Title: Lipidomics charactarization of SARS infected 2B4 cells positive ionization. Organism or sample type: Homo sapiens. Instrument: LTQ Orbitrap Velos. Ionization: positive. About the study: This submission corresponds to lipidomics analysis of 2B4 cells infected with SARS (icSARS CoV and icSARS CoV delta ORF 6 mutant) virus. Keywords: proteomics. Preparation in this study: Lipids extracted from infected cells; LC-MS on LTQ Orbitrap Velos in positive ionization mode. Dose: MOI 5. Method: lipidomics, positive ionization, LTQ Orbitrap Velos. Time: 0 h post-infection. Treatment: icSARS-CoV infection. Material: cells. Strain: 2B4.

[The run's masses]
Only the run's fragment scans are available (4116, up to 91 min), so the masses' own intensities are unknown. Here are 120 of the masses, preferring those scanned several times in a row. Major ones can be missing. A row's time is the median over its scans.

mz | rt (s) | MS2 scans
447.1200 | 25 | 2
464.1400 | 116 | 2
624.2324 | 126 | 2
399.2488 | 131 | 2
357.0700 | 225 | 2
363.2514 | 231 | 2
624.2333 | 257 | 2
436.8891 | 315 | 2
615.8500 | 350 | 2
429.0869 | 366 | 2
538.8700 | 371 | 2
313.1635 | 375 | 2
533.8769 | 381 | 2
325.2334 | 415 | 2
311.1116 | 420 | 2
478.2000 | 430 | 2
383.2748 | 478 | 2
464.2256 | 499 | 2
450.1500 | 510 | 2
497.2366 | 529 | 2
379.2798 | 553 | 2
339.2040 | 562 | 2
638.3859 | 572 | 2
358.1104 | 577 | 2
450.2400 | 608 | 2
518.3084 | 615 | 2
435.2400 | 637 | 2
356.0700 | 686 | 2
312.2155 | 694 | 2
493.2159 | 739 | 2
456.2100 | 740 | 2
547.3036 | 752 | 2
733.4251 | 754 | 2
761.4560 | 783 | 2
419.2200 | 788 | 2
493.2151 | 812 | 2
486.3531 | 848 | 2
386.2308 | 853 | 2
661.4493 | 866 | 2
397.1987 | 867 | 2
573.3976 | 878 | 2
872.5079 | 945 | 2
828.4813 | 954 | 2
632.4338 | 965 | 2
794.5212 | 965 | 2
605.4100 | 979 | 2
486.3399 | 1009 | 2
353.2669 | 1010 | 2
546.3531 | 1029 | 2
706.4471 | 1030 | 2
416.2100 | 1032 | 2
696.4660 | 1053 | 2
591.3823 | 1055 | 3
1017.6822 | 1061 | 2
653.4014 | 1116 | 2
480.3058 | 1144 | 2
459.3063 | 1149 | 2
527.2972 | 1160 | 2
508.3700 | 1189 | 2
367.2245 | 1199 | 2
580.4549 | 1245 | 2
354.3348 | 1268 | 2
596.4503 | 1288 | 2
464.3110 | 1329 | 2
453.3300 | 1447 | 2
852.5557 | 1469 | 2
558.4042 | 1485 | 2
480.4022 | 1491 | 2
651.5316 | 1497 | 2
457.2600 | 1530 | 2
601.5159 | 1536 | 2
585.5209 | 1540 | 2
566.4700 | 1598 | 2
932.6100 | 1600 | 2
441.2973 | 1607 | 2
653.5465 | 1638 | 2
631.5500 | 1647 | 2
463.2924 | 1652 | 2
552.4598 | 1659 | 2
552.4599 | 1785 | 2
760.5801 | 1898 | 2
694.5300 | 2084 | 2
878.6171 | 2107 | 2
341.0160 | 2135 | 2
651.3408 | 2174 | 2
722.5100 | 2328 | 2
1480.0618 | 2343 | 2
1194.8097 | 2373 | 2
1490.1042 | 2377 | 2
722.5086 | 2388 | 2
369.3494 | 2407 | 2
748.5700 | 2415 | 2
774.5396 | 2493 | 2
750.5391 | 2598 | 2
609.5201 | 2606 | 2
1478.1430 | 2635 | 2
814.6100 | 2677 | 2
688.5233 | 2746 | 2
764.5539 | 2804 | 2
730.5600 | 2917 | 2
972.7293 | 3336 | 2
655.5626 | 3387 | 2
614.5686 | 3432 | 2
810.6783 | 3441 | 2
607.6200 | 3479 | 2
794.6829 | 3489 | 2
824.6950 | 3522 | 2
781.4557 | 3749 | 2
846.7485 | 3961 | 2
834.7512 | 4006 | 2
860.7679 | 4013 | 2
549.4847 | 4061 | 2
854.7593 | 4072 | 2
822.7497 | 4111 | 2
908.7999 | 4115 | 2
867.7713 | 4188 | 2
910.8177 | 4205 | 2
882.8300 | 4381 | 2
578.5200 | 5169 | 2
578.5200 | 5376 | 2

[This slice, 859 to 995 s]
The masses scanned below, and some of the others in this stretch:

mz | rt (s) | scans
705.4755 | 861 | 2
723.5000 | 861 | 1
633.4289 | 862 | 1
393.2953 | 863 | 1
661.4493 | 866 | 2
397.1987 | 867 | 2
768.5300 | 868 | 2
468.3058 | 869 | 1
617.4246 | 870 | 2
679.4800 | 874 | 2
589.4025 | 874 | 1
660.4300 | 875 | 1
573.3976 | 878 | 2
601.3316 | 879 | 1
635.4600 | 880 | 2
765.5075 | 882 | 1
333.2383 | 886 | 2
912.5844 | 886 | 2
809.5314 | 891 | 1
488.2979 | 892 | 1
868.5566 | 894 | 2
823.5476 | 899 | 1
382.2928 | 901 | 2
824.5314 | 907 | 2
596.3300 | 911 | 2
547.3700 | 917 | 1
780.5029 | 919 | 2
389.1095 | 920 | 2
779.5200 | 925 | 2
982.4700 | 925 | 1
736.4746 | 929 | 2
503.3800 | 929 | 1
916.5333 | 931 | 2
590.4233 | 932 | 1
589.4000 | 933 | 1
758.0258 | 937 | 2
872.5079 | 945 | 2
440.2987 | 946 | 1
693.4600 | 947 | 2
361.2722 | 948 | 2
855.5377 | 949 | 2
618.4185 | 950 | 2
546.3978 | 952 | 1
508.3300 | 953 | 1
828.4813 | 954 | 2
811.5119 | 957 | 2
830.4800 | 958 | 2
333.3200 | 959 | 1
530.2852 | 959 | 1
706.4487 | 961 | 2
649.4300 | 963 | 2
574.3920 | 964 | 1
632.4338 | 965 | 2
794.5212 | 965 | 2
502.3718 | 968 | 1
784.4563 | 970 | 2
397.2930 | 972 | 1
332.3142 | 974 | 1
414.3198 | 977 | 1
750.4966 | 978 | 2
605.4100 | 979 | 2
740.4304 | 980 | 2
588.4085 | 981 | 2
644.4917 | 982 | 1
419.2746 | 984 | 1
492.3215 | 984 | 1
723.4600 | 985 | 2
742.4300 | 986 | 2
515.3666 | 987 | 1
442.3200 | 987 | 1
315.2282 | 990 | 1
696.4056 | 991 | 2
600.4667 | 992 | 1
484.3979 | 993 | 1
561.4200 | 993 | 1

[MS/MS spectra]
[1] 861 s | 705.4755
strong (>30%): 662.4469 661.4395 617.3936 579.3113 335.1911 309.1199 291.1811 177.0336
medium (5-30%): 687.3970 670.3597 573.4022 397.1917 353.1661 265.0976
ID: Best ion formula, uncertain: C37H69O12+. A better scan would help confirm this. Some main peaks are unassigned, so the spectrum may be mixed.

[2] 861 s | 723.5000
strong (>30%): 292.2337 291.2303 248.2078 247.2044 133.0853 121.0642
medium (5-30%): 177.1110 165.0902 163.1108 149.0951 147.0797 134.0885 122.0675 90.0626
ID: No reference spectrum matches. No confident formula. Fragments with one fitting formula: 133.0853 C6H13O3+, 121.0642 C8H9O+.

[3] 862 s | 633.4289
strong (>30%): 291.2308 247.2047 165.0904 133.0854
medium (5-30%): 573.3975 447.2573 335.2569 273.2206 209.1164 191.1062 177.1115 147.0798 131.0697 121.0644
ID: Best ion formula, uncertain: C32H61N2O10+. Estimated probability 0.57.
Possible structures for C32H57NO10 [M+NH4]+ (probability): CCCCCCCCCc1ccc(OCCOCCOCCOCCOCCOCCOCCOCCOC(N)=O)cc1 (in silico), p=18% | other, p=82%
Annotated peaks: 573.3975 C31H57O9+ (loss of CH4N2O) | 447.2573 C22H39O9+ | 335.2569 C21H35O3+ | 291.2308 C19H31O2+ | 273.2206 C19H29O+ | 247.2047 C17H27O+ | 209.1164 C12H17O3+ | 191.1062 C12H15O2+ | 177.1115 C8H17O4+ | 165.0904 C10H13O2+ | 147.0798 C10H11O+ | 133.0854 C6H13O3+ | 131.0697 C6H11O3+ | 121.0644 C8H9O+

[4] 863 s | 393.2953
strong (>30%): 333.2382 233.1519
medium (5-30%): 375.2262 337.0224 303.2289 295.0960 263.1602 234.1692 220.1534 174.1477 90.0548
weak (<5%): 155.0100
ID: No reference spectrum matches. No confident formula. Fragments with one fitting formula: 90.0548 C3H8NO2+.

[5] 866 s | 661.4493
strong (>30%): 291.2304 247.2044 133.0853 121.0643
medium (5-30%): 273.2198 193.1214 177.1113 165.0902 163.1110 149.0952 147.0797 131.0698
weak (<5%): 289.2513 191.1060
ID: [M+H]+ of C35H64O11; a weak lead is CCCCCCCCCc1ccc(OCCOCCOCCOCCOCCOCCOCCOCCOCCOCCO)cc1 or something close to it. Estimated probability 0.52.
Possible structures for C35H64O11 [M+H]+ (probability): CCCCCCCCCc1ccc(OCCOCCOCCOCCOCCOCCOCCOCCOCCOCCO)cc1, p=41% | CCCCCCCCCc1ccccc1OCCOCCOCCOCCOCCOCCOCCOCCOCCOCCO, p=4% | other, p=55%
Annotated peaks: 291.2304 C19H31O2+ | 289.2513 C20H33O+ | 273.2198 C19H29O+ | 247.2044 C17H27O+ | 193.1214 C12H17O2+ | 191.1060 C12H15O2+ | 177.1113 C8H17O4+ | 165.0902 C10H13O2+ | 163.1110 C11H15O+ | 149.0952 C10H13O+ | 147.0797 C10H11O+ | 133.0853 C6H13O3+ | 131.0698 C6H11O3+ | 121.0643 C8H9O+

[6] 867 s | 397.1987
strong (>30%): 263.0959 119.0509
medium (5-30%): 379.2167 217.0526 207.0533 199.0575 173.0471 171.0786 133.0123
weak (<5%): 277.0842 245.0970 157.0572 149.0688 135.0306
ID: Composition C24H29O5+; not identified further. A better scan would help confirm this. Some main peaks are unassigned, so the spectrum may be mixed.

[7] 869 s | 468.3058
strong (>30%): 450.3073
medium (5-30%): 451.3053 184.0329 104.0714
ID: Composition C22H47NO7P+; not identified further. A better scan would help confirm this. Some main peaks are unassigned, so the spectrum may be mixed.

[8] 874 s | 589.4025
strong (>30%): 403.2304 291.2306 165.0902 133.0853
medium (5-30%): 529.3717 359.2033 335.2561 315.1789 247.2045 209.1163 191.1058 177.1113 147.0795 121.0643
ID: C30H57N2O9+; most likely C30H53NO9 as [M+NH4]+. No structure assigned. Estimated probability 0.80.
Possible structures for C30H53NO9 [M+NH4]+ (probability): CCCCCCCCCc1ccc(OCCOCCOCCOCCOCCOCCOCCOC(N)=O)cc1 (in silico), p=11% | other, p=89%
Annotated peaks: 529.3717 C29H53O8+ (loss of CH4N2O) | 403.2304 C20H35O8+ | 359.2033 C18H31O7+ | 335.2561 C21H35O3+ | 315.1789 C16H27O6+ | 291.2306 C19H31O2+ | 247.2045 C17H27O+ | 209.1163 C12H17O3+ | 191.1058 C12H15O2+ | 177.1113 C8H17O4+ | 165.0902 C10H13O2+ | 147.0795 C10H11O+ | 133.0853 C6H13O3+ | 121.0643 C8H9O+

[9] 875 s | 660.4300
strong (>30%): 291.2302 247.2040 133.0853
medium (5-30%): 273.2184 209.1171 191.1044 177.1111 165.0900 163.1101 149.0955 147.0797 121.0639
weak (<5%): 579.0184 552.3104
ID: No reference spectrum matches. No confident formula. Fragments with one fitting formula: 149.0955 C10H13O+, 133.0853 C6H13O3+.

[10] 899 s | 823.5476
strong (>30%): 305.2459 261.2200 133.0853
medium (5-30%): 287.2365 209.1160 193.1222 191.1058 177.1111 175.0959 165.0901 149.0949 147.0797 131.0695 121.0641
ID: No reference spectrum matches. No confident formula. Fragments with one fitting formula: 133.0853 C6H13O3+, 121.0641 C8H9O+.

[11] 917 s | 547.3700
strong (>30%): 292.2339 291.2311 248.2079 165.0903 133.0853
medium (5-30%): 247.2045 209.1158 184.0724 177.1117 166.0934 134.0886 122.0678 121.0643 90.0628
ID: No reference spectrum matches. Tentative formulas, best first: C31H51N2O6+ 0.09. Fragments with one fitting formula: 133.0853 C6H13O3+, 121.0643 C8H9O+.

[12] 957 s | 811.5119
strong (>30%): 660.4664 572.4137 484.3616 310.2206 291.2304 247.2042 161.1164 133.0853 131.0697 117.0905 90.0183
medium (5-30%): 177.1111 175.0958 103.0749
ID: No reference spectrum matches. No confident formula. Fragments with one fitting formula: 133.0853 C6H13O3+, 131.0697 C6H11O3+, 117.0905 C6H13O2+, 103.0749 C5H11O2+.

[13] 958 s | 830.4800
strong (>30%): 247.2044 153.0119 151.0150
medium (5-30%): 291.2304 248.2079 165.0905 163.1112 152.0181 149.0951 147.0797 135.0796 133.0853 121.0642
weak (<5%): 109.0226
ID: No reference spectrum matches. No confident formula. Fragments with one fitting formula: 163.1112 C11H15O+, 133.0853 C6H13O3+, 121.0642 C8H9O+.

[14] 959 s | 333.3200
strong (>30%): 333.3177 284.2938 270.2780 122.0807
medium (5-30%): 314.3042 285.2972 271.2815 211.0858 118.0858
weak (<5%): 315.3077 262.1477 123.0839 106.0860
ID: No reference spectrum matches. No confident formula. Fragments with one fitting formula: 122.0807 C4H12NO3+, 118.0858 C5H12NO2+, 106.0860 C4H12NO2+.

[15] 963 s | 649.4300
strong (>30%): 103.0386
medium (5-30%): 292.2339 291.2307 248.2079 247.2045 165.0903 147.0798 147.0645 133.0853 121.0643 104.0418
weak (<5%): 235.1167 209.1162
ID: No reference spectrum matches. No confident formula. Fragments with one fitting formula: 133.0853 C6H13O3+, 121.0643 C8H9O+, 103.0386 C4H7O3+.

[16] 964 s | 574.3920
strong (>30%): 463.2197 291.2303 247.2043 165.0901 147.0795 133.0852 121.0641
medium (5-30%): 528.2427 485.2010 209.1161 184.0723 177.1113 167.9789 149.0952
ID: Tentatively CCCCCCCCCc1ccc(OCCOCCOCCOCCOCCOCCOCCC(=O)O)cc1 (C30H52O9, [M+NH4]+). Estimated probability 0.56.
Possible structures for C30H52O9 [M+NH4]+ (probability): CCCCCCCCCc1ccc(OCCOCCOCCOCCOCCOCCOCCC(=O)O)cc1, p=56% | CCCCCCCCCc1ccc(OCCOCCOCCOCCOCCOCCOCC(=O)OC)cc1, p=4% | other, p=40%
Annotated peaks: 291.2303 C19H31O2+ | 247.2043 C17H27O+ | 209.1161 C12H17O3+ | 177.1113 C8H17O4+ | 165.0901 C10H13O2+ | 149.0952 C10H13O+ | 147.0795 C10H11O+ | 133.0852 C6H13O3+ | 121.0641 C8H9O+

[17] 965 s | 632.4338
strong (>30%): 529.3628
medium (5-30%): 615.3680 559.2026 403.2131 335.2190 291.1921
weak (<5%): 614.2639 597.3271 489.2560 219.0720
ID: Best ion formula, uncertain: C33H62NO10+. A better scan would help confirm this.

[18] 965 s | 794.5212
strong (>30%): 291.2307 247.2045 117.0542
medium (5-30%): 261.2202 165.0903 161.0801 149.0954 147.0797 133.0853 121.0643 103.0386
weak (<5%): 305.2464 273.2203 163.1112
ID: C40H76NO14+; most likely C40H72O14 as [M+NH4]+. No structure assigned. Estimated probability 0.96.
Possible structures for C40H72O14 [M+NH4]+ (probability): CCCCCCCCCc1ccc(OCCOCCOCCOCCOCCOCCOCCOCCOCCOCCOCCOCC(=O)OC)cc1, p=48% | CCCCCCCCCc1ccc(OCCOCCOCCOCCOCCOCCOCCOCCOCCOCCOCCOCCC(=O)O)cc1, p=14% | other, p=38%
Annotated peaks: 305.2464 C20H33O2+ | 291.2307 C19H31O2+ | 261.2202 C18H29O+ | 247.2045 C17H27O+ | 165.0903 C10H13O2+ | 163.1112 C11H15O+ | 161.0801 C7H13O4+ | 149.0954 C10H13O+ | 147.0797 C10H11O+ | 133.0853 C6H13O3+ | 121.0643 C8H9O+ | 117.0542 C5H9O3+ | 103.0386 C4H7O3+

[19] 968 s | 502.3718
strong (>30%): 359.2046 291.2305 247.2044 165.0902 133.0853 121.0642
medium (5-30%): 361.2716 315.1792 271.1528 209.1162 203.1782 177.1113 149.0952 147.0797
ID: [M+NH4]+ of C27H48O7; a weak lead is CCCCCCCCCc1ccc(OCCOCCOCCOCCOCCOCCO)cc1 or something close to it. Estimated probability 0.51.
Possible structures for C27H48O7 [M+NH4]+ (probability): CCCCCCCCCc1ccc(OCCOCCOCCOCCOCCOCCO)cc1, p=37% | CCCCCCC(C)(C)c1ccc(OCCOCCOCCOCCOCCOCCO)cc1, p=29% | CCC(C)CCC(CC)c1ccc(OCCOCCOCCOCCOCCOCCO)cc1, p=4% | other, p=30%
Annotated peaks: 359.2046 C18H31O7+ | 315.1792 C16H27O6+ | 271.1528 C14H23O5+ | 247.2044 C17H27O+ | 209.1162 C12H17O3+ | 203.1782 C15H23+ | 165.0902 C10H13O2+ | 149.0952 C10H13O+ | 147.0797 C10H11O+ | 121.0642 C8H9O+

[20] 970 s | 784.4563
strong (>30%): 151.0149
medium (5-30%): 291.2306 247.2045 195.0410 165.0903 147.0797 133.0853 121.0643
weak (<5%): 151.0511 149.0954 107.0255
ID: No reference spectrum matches. No confident formula. Fragments with one fitting formula: 133.0853 C6H13O3+, 121.0643 C8H9O+.

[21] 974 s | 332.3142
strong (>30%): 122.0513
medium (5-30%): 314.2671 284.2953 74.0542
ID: Composition C19H42NO3+; not identified further. A better scan would help confirm this. Some main peaks are unassigned, so the spectrum may be mixed.

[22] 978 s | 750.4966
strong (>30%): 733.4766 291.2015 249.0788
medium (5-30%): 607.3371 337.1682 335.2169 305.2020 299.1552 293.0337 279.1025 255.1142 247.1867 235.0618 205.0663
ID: Composition C38H72NO13+; not identified further. A better scan would help confirm this.

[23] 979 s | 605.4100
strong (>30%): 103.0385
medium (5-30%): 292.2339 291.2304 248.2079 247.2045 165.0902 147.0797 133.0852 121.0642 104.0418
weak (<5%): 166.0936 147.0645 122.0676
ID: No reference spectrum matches. Tentative formulas, best first: C32H58N2NaO7+ 0.10. Fragments with one fitting formula: 133.0852 C6H13O3+, 121.0642 C8H9O+, 103.0385 C4H7O3+.

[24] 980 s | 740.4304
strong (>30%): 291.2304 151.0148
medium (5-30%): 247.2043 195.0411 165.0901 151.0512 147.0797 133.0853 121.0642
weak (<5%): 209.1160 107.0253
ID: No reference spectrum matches. Tentative formulas, best first: C35H67NO13P+ 0.23; C40H63NNaO10+ 0.08. Fragments with one fitting formula: 133.0853 C6H13O3+, 121.0642 C8H9O+.

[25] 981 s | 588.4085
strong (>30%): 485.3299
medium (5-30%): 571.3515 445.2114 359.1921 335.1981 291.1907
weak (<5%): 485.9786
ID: Best ion formula, uncertain: C31H58NO9+. A better scan would help confirm this.

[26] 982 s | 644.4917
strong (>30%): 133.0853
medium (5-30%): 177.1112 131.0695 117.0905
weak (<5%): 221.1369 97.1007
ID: [M+NH4]+ of C32H66O11; a weak lead is CCCCCCCCCCCCOCCOCCOCCOCCOCCOCCOCCOCCOCCOCCO or something close to it. Estimated probability 0.70.
Annotated peaks: 177.1112 C8H17O4+ | 133.0853 C6H13O3+ | 131.0695 C6H11O3+ | 117.0905 C6H13O2+ | 97.1007 C7H13+

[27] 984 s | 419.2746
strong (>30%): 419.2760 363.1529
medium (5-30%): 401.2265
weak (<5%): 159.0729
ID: Composition C23H40NaO5+; not identified further. This ion alone may not settle the call. Some main peaks are unassigned, so the spectrum may be mixed.

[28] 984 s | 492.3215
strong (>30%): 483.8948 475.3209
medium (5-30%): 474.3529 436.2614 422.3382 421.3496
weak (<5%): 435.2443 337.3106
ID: Best ion formula, uncertain: C28H47NO4P+. This ion alone may not settle the call. Estimated probability 0.68.
Annotated peaks: 475.3209 C28H46NO3P+• | 436.2614 C24H39NO4P+ (loss of C4H8)

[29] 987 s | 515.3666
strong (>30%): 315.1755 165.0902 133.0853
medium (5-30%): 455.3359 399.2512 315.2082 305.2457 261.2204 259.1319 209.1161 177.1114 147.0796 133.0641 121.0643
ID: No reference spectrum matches. No confident formula. Fragments with one fitting formula: 133.0853 C6H13O3+, 121.0643 C8H9O+.

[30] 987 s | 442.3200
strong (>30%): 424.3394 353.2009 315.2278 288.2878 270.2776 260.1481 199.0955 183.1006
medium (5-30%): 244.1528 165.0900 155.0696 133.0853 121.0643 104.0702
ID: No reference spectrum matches. No confident formula. Fragments with one fitting formula: 155.0696 C8H11O3+, 133.0853 C6H13O3+, 121.0643 C8H9O+, 104.0702 C4H10NO2+.

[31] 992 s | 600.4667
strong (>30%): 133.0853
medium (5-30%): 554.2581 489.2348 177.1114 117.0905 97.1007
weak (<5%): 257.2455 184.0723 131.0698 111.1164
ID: [M+NH4]+ of C30H62O10; probably Polidocanol, CCCCCCCCCCCCOCCOCCOCCOCCOCCOCCOCCOCCOCCO or a near isomer. Estimated probability 0.89. Class: Organooxygen compounds.
Annotated peaks: 257.2455 C16H33O2+ | 177.1114 C8H17O4+ | 133.0853 C6H13O3+ | 117.0905 C6H13O2+ | 97.1007 C7H13+

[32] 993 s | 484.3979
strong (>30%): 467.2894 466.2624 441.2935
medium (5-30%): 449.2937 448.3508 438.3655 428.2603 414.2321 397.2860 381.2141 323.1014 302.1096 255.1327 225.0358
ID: Best ion formula, uncertain: C28H54NO5+. A better scan would help confirm this. Some main peaks are unassigned, so the spectrum may be mixed.

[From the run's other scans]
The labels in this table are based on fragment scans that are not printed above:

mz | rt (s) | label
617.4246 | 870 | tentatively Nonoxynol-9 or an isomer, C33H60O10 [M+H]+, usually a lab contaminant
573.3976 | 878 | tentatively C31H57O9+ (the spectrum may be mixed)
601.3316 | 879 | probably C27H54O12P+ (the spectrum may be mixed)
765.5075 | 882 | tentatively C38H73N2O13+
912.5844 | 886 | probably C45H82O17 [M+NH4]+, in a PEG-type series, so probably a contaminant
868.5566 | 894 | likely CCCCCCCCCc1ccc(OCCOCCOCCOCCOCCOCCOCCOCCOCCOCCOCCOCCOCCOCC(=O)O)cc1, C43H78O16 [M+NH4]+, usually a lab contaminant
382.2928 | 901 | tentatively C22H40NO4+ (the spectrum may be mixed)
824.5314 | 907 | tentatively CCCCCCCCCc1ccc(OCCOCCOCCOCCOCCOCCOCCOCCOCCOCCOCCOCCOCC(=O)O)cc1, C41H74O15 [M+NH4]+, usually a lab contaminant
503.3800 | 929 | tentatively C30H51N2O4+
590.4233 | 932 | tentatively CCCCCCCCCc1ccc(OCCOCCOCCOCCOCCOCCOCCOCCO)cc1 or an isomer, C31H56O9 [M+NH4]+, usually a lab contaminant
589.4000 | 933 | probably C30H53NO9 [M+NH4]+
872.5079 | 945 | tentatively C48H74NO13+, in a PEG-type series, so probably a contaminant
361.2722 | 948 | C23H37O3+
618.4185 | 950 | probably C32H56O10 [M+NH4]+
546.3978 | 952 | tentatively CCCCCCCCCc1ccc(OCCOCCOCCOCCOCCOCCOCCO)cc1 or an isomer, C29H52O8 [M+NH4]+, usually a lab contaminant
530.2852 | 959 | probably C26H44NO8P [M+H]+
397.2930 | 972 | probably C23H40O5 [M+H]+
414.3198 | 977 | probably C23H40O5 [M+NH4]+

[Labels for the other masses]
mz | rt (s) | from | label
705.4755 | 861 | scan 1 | tentatively C37H69O12+ (the spectrum may be mixed)
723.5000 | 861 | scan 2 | unassigned
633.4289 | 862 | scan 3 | tentatively C32H61N2O10+
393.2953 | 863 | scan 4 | unassigned
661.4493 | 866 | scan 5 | tentatively CCCCCCCCCc1ccc(OCCOCCOCCOCCOCCOCCOCCOCCOCCOCCO)cc1 or an isomer, C35H64O11 [M+H]+, usually a lab contaminant
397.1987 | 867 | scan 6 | probably C24H29O5+ (the spectrum may be mixed)
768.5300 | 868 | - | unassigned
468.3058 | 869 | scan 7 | probably C22H47NO7P+ (the spectrum may be mixed)
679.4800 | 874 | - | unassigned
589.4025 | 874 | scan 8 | probably C30H53NO9 [M+NH4]+
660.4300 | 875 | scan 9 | unassigned
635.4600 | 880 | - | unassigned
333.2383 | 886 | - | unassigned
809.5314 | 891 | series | likely a PEG-type polymer or detergent, in a series 44.026 Da apart in neutral mass
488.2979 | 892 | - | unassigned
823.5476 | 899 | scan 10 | unassigned
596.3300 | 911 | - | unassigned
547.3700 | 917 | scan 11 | unassigned
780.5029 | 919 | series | likely a PEG-type polymer or detergent, in a series 44.026 Da apart in neutral mass
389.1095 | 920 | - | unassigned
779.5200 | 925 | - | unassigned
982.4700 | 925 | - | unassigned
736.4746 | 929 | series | likely a PEG-type polymer or detergent, in a series 44.026 Da apart in neutral mass
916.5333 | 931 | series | likely a PEG-type polymer or detergent, in a series 44.026 Da apart in neutral mass
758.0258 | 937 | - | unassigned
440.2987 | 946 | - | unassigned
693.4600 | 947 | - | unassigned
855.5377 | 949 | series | likely a PEG-type polymer or detergent, in a series 44.026 Da apart in neutral mass
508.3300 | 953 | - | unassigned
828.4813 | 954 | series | likely a PEG-type polymer or detergent, in a series 44.026 Da apart in neutral mass
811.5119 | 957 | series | likely a PEG-type polymer or detergent, in a series 44.026 Da apart in neutral mass
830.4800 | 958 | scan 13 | unassigned
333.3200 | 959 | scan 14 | unassigned
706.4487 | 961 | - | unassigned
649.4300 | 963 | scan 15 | unassigned
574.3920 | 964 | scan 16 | tentatively CCCCCCCCCc1ccc(OCCOCCOCCOCCOCCOCCOCCC(=O)O)cc1, C30H52O9 [M+NH4]+, usually a lab contaminant
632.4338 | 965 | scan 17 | tentatively C33H62NO10+
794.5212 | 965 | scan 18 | probably C40H72O14 [M+NH4]+
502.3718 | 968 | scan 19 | tentatively CCCCCCCCCc1ccc(OCCOCCOCCOCCOCCOCCO)cc1 or an isomer, C27H48O7 [M+NH4]+, usually a lab contaminant
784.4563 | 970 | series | likely a PEG-type polymer or detergent, in a series 44.026 Da apart in neutral mass
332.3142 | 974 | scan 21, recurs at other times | probably C19H42NO3+ (the spectrum may be mixed) (perhaps background, or a peak's tail)
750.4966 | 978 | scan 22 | probably C38H72NO13+
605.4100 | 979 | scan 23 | unassigned
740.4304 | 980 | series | likely a PEG-type polymer or detergent, in a series 44.026 Da apart in neutral mass
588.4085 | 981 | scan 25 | tentatively C31H58NO9+
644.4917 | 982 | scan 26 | tentatively CCCCCCCCCCCCOCCOCCOCCOCCOCCOCCOCCOCCOCCOCCO or an isomer, C32H66O11 [M+NH4]+, usually a lab contaminant
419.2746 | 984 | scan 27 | probably C23H40NaO5+ (the spectrum may be mixed)
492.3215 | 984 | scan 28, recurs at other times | tentatively C28H47NO4P+ (perhaps background, or a peak's tail)
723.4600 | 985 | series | likely a PEG-type polymer or detergent, in a series 44.026 Da apart in neutral mass
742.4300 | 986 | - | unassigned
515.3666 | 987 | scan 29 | unassigned
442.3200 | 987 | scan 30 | unassigned
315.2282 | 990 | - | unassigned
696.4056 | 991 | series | likely a PEG-type polymer or detergent, in a series 44.026 Da apart in neutral mass
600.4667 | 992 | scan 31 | likely Polidocanol or an isomer, C30H62O10 [M+NH4]+, usually a lab contaminant
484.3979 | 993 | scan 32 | tentatively C28H54NO5+ (the spectrum may be mixed)
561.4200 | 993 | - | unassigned